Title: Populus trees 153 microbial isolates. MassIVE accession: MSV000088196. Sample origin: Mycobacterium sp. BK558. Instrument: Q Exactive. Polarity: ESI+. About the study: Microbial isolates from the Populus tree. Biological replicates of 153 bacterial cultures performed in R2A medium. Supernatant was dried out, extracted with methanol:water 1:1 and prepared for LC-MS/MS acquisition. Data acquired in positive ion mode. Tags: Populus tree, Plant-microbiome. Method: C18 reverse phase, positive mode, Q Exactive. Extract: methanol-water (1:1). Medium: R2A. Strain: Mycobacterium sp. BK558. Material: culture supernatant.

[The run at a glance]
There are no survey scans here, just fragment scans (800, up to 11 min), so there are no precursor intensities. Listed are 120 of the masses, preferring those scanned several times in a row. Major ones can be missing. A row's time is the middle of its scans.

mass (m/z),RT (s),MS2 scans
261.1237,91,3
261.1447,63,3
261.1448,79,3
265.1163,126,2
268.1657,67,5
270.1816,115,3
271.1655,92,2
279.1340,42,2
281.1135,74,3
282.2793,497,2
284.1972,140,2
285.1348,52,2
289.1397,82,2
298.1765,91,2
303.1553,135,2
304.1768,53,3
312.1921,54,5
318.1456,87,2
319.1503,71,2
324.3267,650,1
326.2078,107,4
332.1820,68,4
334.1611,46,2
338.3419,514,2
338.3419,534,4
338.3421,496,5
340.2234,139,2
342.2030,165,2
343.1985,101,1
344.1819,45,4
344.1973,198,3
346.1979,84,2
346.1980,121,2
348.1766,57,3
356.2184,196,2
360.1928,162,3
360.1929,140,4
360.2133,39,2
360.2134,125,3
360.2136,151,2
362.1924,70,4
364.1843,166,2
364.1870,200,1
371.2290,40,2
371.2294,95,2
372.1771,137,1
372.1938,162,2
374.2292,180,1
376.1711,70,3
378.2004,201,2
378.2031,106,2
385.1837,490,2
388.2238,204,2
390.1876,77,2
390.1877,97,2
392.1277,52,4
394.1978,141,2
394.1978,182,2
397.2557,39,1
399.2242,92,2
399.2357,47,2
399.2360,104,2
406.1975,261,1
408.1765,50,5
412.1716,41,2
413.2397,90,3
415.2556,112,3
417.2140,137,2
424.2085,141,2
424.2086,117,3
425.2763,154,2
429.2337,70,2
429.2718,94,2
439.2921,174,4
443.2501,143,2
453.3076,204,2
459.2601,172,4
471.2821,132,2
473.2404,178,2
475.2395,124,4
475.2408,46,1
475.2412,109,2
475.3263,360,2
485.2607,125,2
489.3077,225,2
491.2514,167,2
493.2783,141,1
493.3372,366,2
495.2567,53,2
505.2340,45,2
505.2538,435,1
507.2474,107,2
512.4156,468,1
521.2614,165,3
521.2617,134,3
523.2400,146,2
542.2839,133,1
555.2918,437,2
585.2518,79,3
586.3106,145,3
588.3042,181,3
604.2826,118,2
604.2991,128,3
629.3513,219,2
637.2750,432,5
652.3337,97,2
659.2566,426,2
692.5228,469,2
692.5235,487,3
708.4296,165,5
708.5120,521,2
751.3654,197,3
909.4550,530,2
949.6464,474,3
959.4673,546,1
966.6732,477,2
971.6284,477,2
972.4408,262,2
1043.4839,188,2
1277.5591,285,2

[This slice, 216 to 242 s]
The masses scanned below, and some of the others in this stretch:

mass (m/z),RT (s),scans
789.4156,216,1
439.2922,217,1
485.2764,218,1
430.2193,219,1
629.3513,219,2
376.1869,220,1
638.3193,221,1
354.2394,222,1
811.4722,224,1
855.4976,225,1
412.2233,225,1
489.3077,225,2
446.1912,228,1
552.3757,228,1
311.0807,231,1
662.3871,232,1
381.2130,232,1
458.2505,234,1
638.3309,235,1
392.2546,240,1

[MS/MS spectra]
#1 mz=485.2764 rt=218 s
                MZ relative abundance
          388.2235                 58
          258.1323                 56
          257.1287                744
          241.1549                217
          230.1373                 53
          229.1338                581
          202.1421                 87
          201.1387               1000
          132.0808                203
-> C26H37N4O5+; most likely C26H36N4O5 as [M+H]+. No structure assigned. (p = 0.95). Class: Carboxylic acids and derivatives.
Peaks:
- 388.2235 C21H30N3O4+ (C5H7NO lost)
- 257.1287 C15H17N2O2+
- 241.1549 C12H21N2O3+
- 229.1338 C14H17N2O+
- 201.1387 C13H17N2+
- 132.0808 C9H10N+

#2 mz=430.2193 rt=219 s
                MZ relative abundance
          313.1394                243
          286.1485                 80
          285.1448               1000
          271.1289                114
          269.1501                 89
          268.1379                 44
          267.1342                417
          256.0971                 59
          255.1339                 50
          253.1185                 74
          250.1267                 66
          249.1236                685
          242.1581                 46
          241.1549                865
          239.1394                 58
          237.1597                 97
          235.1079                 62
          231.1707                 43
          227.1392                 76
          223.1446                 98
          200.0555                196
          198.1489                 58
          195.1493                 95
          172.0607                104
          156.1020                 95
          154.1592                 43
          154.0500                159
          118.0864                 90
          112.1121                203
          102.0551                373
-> C19H32N3O8+; most likely C19H31N3O8 as [M+H]+. No structure assigned. (p = 0.96).
Peaks:
- 313.1394 C14H21N2O6+ (C5H11NO2 lost)
- 285.1448 C13H21N2O5+ (C6H11NO3 lost)
- 271.1289 C12H19N2O5+ (C7H13NO3 lost)
- 269.1501 C13H21N2O4+ (C6H11NO4 lost)
- 267.1342 C13H19N2O4+ (C6H13NO4 lost)
- 255.1339 C12H19N2O4+ (C7H13NO4 lost)
- 253.1185 C12H17N2O4+ (C7H15NO4 lost)
- 249.1236 C13H17N2O3+ (C6H15NO5 lost)
- 241.1549 C12H21N2O3+ (C7H11NO5 lost)
- 239.1394 C12H19N2O3+ (C7H13NO5 lost)
- 237.1597 C13H21N2O2+ (C6H11NO6 lost)
- 235.1079 C12H15N2O3+ (C7H17NO5 lost)
- 231.1707 C11H23N2O3+ (C8H9NO5 lost)
- 227.1392 C11H19N2O3+
- 223.1446 C12H19N2O2+
- 200.0555 C8H10NO5+
- 198.1489 C11H20NO2+
- 195.1493 C11H19N2O+
- 172.0607 C7H10NO4+
- 156.1020 C8H14NO2+
- 154.1592 C10H20N+
- 154.0500 C7H8NO3+
- 118.0864 C5H12NO2+
- 112.1121 C7H14N+
- 102.0551 C4H8NO2+

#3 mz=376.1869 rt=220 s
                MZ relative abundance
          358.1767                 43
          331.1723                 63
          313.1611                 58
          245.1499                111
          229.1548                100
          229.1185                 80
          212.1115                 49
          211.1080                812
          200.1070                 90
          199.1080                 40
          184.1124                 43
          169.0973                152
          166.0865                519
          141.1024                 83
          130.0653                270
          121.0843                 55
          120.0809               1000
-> Composition C19H26N3O5+; not identified further. (p = 1.00).
Peaks:
- 358.1767 C19H24N3O4+ (H2O lost)
- 245.1499 C11H21N2O4+ (C8H5NO lost)
- 229.1548 C11H21N2O3+ (C8H5NO2 lost)
- 229.1185 C10H17N2O4+ (C9H9NO lost)
- 211.1080 C10H15N2O3+ (C9H11NO2 lost)
- 200.1070 C13H14NO+ (C6H12N2O4 lost)
- 199.1080 C9H15N2O3+ (C10H11NO2 lost)
- 184.1124 C13H14N+ (C6H12N2O5 lost)
- 169.0973 C8H13N2O2+
- 166.0865 C9H12NO2+
- 141.1024 C7H13N2O+
- 130.0653 C9H8N+
- 120.0809 C8H10N+

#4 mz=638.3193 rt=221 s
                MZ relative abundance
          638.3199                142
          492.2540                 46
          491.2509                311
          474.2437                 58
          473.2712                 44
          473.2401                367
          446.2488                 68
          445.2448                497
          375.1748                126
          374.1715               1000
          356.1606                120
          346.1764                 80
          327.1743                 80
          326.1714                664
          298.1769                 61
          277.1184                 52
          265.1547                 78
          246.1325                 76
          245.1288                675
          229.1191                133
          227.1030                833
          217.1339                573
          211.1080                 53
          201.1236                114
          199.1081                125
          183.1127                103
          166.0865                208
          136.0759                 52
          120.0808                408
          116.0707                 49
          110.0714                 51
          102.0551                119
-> C33H44N5O8+; most likely C33H43N5O8 as [M+H]+. No structure assigned. (p = 1.00).
Peaks:
- 638.3199 C33H44N5O8+ precursor
- 491.2509 C24H35N4O7+ (C9H9NO lost)
- 473.2712 C32H33N4+
- 473.2401 C24H33N4O6+ (C9H11NO2 lost)
- 445.2448 C23H33N4O5+ (C10H11NO3 lost)
- 374.1715 C19H24N3O5+
- 356.1606 C19H22N3O4+
- 346.1764 C18H24N3O4+
- 326.1714 C15H24N3O5+
- 298.1769 C14H24N3O4+
- 277.1184 C14H17N2O4+
- 265.1547 C14H21N2O3+
- 245.1288 C14H17N2O2+
- 229.1191 C10H17N2O4+
- 227.1030 C10H15N2O4+
- 217.1339 C13H17N2O+
- 211.1080 C10H15N2O3+
- 201.1236 C9H17N2O3+
- 199.1081 C9H15N2O3+
- 183.1127 C9H15N2O2+
- 166.0865 C9H12NO2+
- 136.0759 C8H10NO+
- 120.0808 C8H10N+
- 116.0707 C5H10NO2+
- 110.0714 C5H8N3+
- 102.0551 C4H8NO2+
Candidates for C33H43N5O8 [M+H]+, with the chance of each:
- 22% CC(C)C(NC(=O)C(CCC(=O)O)NC(=O)C1CCCN1C(=O)C(N)Cc1ccccc1)C(=O)NC(Cc1ccccc1)C(=O)O (in silico)
- 78% not listed

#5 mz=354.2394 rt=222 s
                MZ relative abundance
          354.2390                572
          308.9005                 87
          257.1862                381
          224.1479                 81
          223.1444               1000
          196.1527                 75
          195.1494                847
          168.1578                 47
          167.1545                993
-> C18H32N3O4+; most likely C18H31N3O4 as [M+H]+. No structure assigned. (p = 0.92). Class: Carboxylic acids and derivatives.
Peaks:
- 354.2390 C18H32N3O4+ precursor
- 257.1862 C13H25N2O3+ (C5H7NO lost)
- 223.1444 C12H19N2O2+ (C6H13NO2 lost)
- 195.1494 C11H19N2O+ (C7H13NO3 lost)
- 167.1545 C10H19N2+ (C8H13NO4 lost)

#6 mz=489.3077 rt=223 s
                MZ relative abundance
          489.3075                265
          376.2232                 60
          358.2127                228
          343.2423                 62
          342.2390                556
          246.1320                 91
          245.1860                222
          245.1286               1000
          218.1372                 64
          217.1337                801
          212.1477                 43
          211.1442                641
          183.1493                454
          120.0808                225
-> C26H41N4O5+; most likely C26H40N4O5 as [M+H]+. No structure assigned. (p = 1.00). Class: Polypeptides.
Peaks:
- 489.3075 C26H41N4O5+ precursor
- 376.2232 C20H30N3O4+ (C6H11NO lost)
- 358.2127 C20H28N3O3+ (C6H13NO2 lost)
- 342.2390 C17H32N3O4+ (C9H9NO lost)
- 245.1860 C12H25N2O3+
- 245.1286 C14H17N2O2+
- 217.1337 C13H17N2O+
- 211.1442 C11H19N2O2+
- 183.1493 C10H19N2O+
- 120.0808 C8H10N+

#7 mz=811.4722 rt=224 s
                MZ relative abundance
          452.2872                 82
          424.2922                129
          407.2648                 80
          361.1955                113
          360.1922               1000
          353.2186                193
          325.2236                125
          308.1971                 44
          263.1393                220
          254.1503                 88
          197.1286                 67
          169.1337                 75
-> Ion formula probably C41H63N8O9+. (p = 0.76).
Peaks:
- 308.1971 C16H26N3O3+
- 263.1393 C14H19N2O3+
- 254.1503 C12H20N3O3+
- 197.1286 C10H17N2O2+
- 169.1337 C9H17N2O+

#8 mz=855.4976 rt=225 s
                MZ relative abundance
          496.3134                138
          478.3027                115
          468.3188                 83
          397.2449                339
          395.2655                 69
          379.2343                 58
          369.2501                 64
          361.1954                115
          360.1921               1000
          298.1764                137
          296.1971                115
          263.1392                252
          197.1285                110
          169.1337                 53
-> [M+H]+ of C43H66N8O10; a weak lead is CC(C)C(NC(=O)C(NC(=O)C1CCCN1C(=O)C(N)C(C)O)C(C)C)C(=O)NC(C(=O)N1CCCC1C(=O)N1CCCC1C(=O)NC(Cc1ccccc1)C(=O)O)C(C)C or something close to it. (p = 0.63). Class: Polypeptides.
Peaks:
- 298.1764 C14H24N3O4+
- 296.1971 C15H26N3O3+
- 263.1392 C14H19N2O3+
- 197.1285 C10H17N2O2+
- 169.1337 C9H17N2O+

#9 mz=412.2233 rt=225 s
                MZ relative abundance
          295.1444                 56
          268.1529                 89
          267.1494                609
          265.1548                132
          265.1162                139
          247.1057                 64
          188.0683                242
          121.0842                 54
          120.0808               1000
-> Likely Phe-Phe-Val, CC(C)C(NC(=O)C(Cc1ccccc1)NC(=O)C(N)Cc1ccccc1)C(=O)O or a close isomer (C23H29N3O4, [M+H]+). (p = 0.73). Class: Carboxylic acids and derivatives.
Peaks:
- 295.1444 C18H19N2O2+ (C5H11NO2 lost)
- 267.1494 C17H19N2O+ (C6H11NO3 lost)
- 265.1548 C14H21N2O3+ (C9H9NO lost)
- 120.0808 C8H10N+

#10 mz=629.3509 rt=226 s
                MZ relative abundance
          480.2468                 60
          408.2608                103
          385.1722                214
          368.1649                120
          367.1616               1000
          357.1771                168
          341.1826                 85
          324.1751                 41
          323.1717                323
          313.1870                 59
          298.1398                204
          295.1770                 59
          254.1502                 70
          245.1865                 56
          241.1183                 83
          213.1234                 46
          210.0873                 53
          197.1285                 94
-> Ion formula probably C28H49N6O10+. (p = 0.65).
Peaks:
- 480.2468 C22H34N5O7+ (C6H15NO3 lost)
- 385.1722 C16H25N4O7+
- 341.1826 C15H25N4O5+
- 323.1717 C15H23N4O4+
- 298.1398 C13H20N3O5+
- 295.1770 C14H23N4O3+
- 254.1502 C12H20N3O3+
- 245.1865 C12H25N2O3+
- 241.1183 C11H17N2O4+
- 213.1234 C10H17N2O3+
- 210.0873 C9H12N3O3+
- 197.1285 C10H17N2O2+

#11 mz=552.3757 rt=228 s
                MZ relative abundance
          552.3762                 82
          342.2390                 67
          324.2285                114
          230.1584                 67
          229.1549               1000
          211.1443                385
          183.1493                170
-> C28H50N5O6+; most likely C28H49N5O6 as [M+H]+. No structure assigned. (p = 0.98).
Peaks:
- 552.3762 C28H50N5O6+ precursor
- 342.2390 C17H32N3O4+
- 324.2285 C17H30N3O3+
- 229.1549 C11H21N2O3+
- 211.1443 C11H19N2O2+
- 183.1493 C10H19N2O+
Candidates for C28H49N5O6 [M+H]+, with the chance of each:
- 33% CC(C)CC(N)C(=O)N1CCCC1C(=O)NC(CC(C)C)C(=O)N1CCCC1C(=O)NC(CC(C)C)C(=O)O
- 10% CCC(C)C(N)C(=O)N1CCCC1C(=O)NC(C(=O)N1CCCC1C(=O)NC(C(=O)O)C(C)CC)C(C)CC (in silico)
- 57% not listed

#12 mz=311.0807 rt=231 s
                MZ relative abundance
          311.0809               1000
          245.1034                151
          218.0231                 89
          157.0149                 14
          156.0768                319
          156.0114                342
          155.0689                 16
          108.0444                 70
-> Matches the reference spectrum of Sulfadimethoxine. Formula C12H14N4O4S, ion [M+H]+, structure COc1cc(NS(=O)(=O)c2ccc(N)cc2)nc(OC)n1.
Peaks:
- 311.0809 C12H15N4O4S+ precursor
- 245.1034 C12H13N4O2+ (H2O2S lost)
- 218.0231 C6H8N3O4S+ (C6H7N lost)
- 156.0768 C6H10N3O2+ (C6H5NO2S lost)
- 156.0114 C6H6NO2S+ (C6H9N3O2 lost)
- 108.0444 C6H6NO+

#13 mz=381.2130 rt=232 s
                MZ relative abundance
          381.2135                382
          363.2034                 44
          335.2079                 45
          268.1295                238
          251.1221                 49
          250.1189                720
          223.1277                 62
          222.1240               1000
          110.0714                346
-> C18H29N4O5+; most likely C18H28N4O5 as [M+H]+. No structure assigned. (p = 0.99). Class: Carboxylic acids and derivatives.
Peaks:
- 381.2135 C18H29N4O5+ precursor
- 363.2034 C18H27N4O4+ (H2O lost)
- 335.2079 C17H27N4O3+ (CH2O2 lost)
- 268.1295 C12H18N3O4+ (C6H11NO lost)
- 250.1189 C12H16N3O3+ (C6H13NO2 lost)
- 222.1240 C11H16N3O2+ (C7H13NO3 lost)
- 110.0714 C5H8N3+

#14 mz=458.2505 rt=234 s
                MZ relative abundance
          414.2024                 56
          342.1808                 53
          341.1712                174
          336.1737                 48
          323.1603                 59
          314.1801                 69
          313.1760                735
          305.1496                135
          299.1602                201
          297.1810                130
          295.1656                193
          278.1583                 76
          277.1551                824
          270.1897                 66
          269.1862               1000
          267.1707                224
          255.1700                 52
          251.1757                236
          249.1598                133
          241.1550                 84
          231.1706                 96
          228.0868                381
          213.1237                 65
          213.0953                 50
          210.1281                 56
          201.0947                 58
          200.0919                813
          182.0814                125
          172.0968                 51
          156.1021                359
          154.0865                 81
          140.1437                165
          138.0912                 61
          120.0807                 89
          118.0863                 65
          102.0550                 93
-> Fragments with one fitting formula: 172.0968 C8H14NO3+, 156.1021 C8H14NO2+, 154.0865 C8H12NO2+, 140.1437 C9H18N+, 138.0912 C8H12NO+, 120.0807 C8H10N+, 118.0863 C5H12NO2+, 102.0550 C4H8NO2+. Ranked ion formulas (unconfirmed): C21H36N3O8+ 0.21.

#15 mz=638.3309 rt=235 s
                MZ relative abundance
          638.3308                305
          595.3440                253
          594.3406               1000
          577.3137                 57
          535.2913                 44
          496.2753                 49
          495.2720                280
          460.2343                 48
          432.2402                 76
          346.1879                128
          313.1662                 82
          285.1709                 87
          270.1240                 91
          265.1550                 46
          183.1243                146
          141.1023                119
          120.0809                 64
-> Ion formula probably C32H44N7O7+. (p = 0.69).
Peaks:
- 638.3308 C32H44N7O7+ precursor
- 594.3406 C31H44N7O5+ (CO2 lost)
- 577.3137 C31H41N6O5+ (CH3NO2 lost)
- 535.2913 C30H39N4O5+ (C2H5N3O2 lost)
- 495.2720 C26H35N6O4+ (C6H9NO3 lost)
- 346.1879 C17H24N5O3+
- 313.1662 C17H21N4O2+
- 270.1240 C15H16N3O2+
- 265.1550 C14H21N2O3+
- 183.1243 C8H15N4O+
- 141.1023 C7H13N2O+
- 120.0809 C8H10N+

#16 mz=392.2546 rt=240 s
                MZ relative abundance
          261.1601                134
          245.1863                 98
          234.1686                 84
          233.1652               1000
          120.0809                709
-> [M+H]+ of C21H33N3O4; a weak lead is Phe-Leu-Leu, CC(C)CC(NC(=O)C(CC(C)C)NC(=O)C(N)Cc1ccccc1)C(=O)O or something close to it. (p = 0.53). Class: Polypeptides.
Peaks:
- 261.1601 C15H21N2O2+ (C6H13NO2 lost)
- 245.1863 C12H25N2O3+ (C9H9NO lost)
- 233.1652 C14H21N2O+ (C7H13NO3 lost)
- 120.0809 C8H10N+
Candidates for C21H33N3O4 [M+H]+, with the chance of each:
- 34% Phe-Leu-Leu, CC(C)CC(NC(=O)C(CC(C)C)NC(=O)C(N)Cc1ccccc1)C(=O)O
- 14% Phe-Leu-Ile, CCC(C)C(NC(=O)C(CC(C)C)NC(=O)C(N)Cc1ccccc1)C(=O)O
- 8% Phe-Ile-Leu, CCC(C)C(NC(=O)C(N)Cc1ccccc1)C(=O)NC(CC(C)C)C(=O)O
- 5% Phe-Ile-Ile, CCC(C)C(NC(=O)C(NC(=O)C(N)Cc1ccccc1)C(C)CC)C(=O)O
- 39% not listed

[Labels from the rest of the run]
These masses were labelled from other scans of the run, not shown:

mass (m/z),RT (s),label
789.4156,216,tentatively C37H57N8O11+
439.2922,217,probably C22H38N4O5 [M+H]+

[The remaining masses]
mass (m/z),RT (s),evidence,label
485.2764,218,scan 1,probably C26H36N4O5 [M+H]+
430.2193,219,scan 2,probably C19H31N3O8 [M+H]+
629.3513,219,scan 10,tentatively C28H49N6O10+
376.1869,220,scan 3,C19H26N3O5+
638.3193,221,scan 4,probably C33H43N5O8 [M+H]+
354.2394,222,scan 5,probably C18H31N3O4 [M+H]+
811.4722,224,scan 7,tentatively C41H63N8O9+
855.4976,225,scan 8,"tentatively CC(C)C(NC(=O)C(NC(=O)C1CCCN1C(=O)C(N)C(C)O)C(C)C)C(=O)NC(C(=O)N1CCCC1C(=O)N1CCCC1C(=O)NC(Cc1ccccc1)C(=O)O)C(C)C or an isomer, C43H66N8O10 [M+H]+"
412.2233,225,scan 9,"likely Phe-Phe-Val or an isomer, C23H29N3O4 [M+H]+"
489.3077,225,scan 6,probably C26H40N4O5 [M+H]+
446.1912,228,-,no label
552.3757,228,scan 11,probably C28H49N5O6 [M+H]+
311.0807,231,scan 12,"putatively Sulfadimethoxine, C12H14N4O4S [M+H]+, often an added standard"
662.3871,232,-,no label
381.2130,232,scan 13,probably C18H28N4O5 [M+H]+
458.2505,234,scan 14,no label
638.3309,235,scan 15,tentatively C32H44N7O7+
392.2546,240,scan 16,"tentatively Phe-Leu-Leu or an isomer, C21H33N3O4 [M+H]+"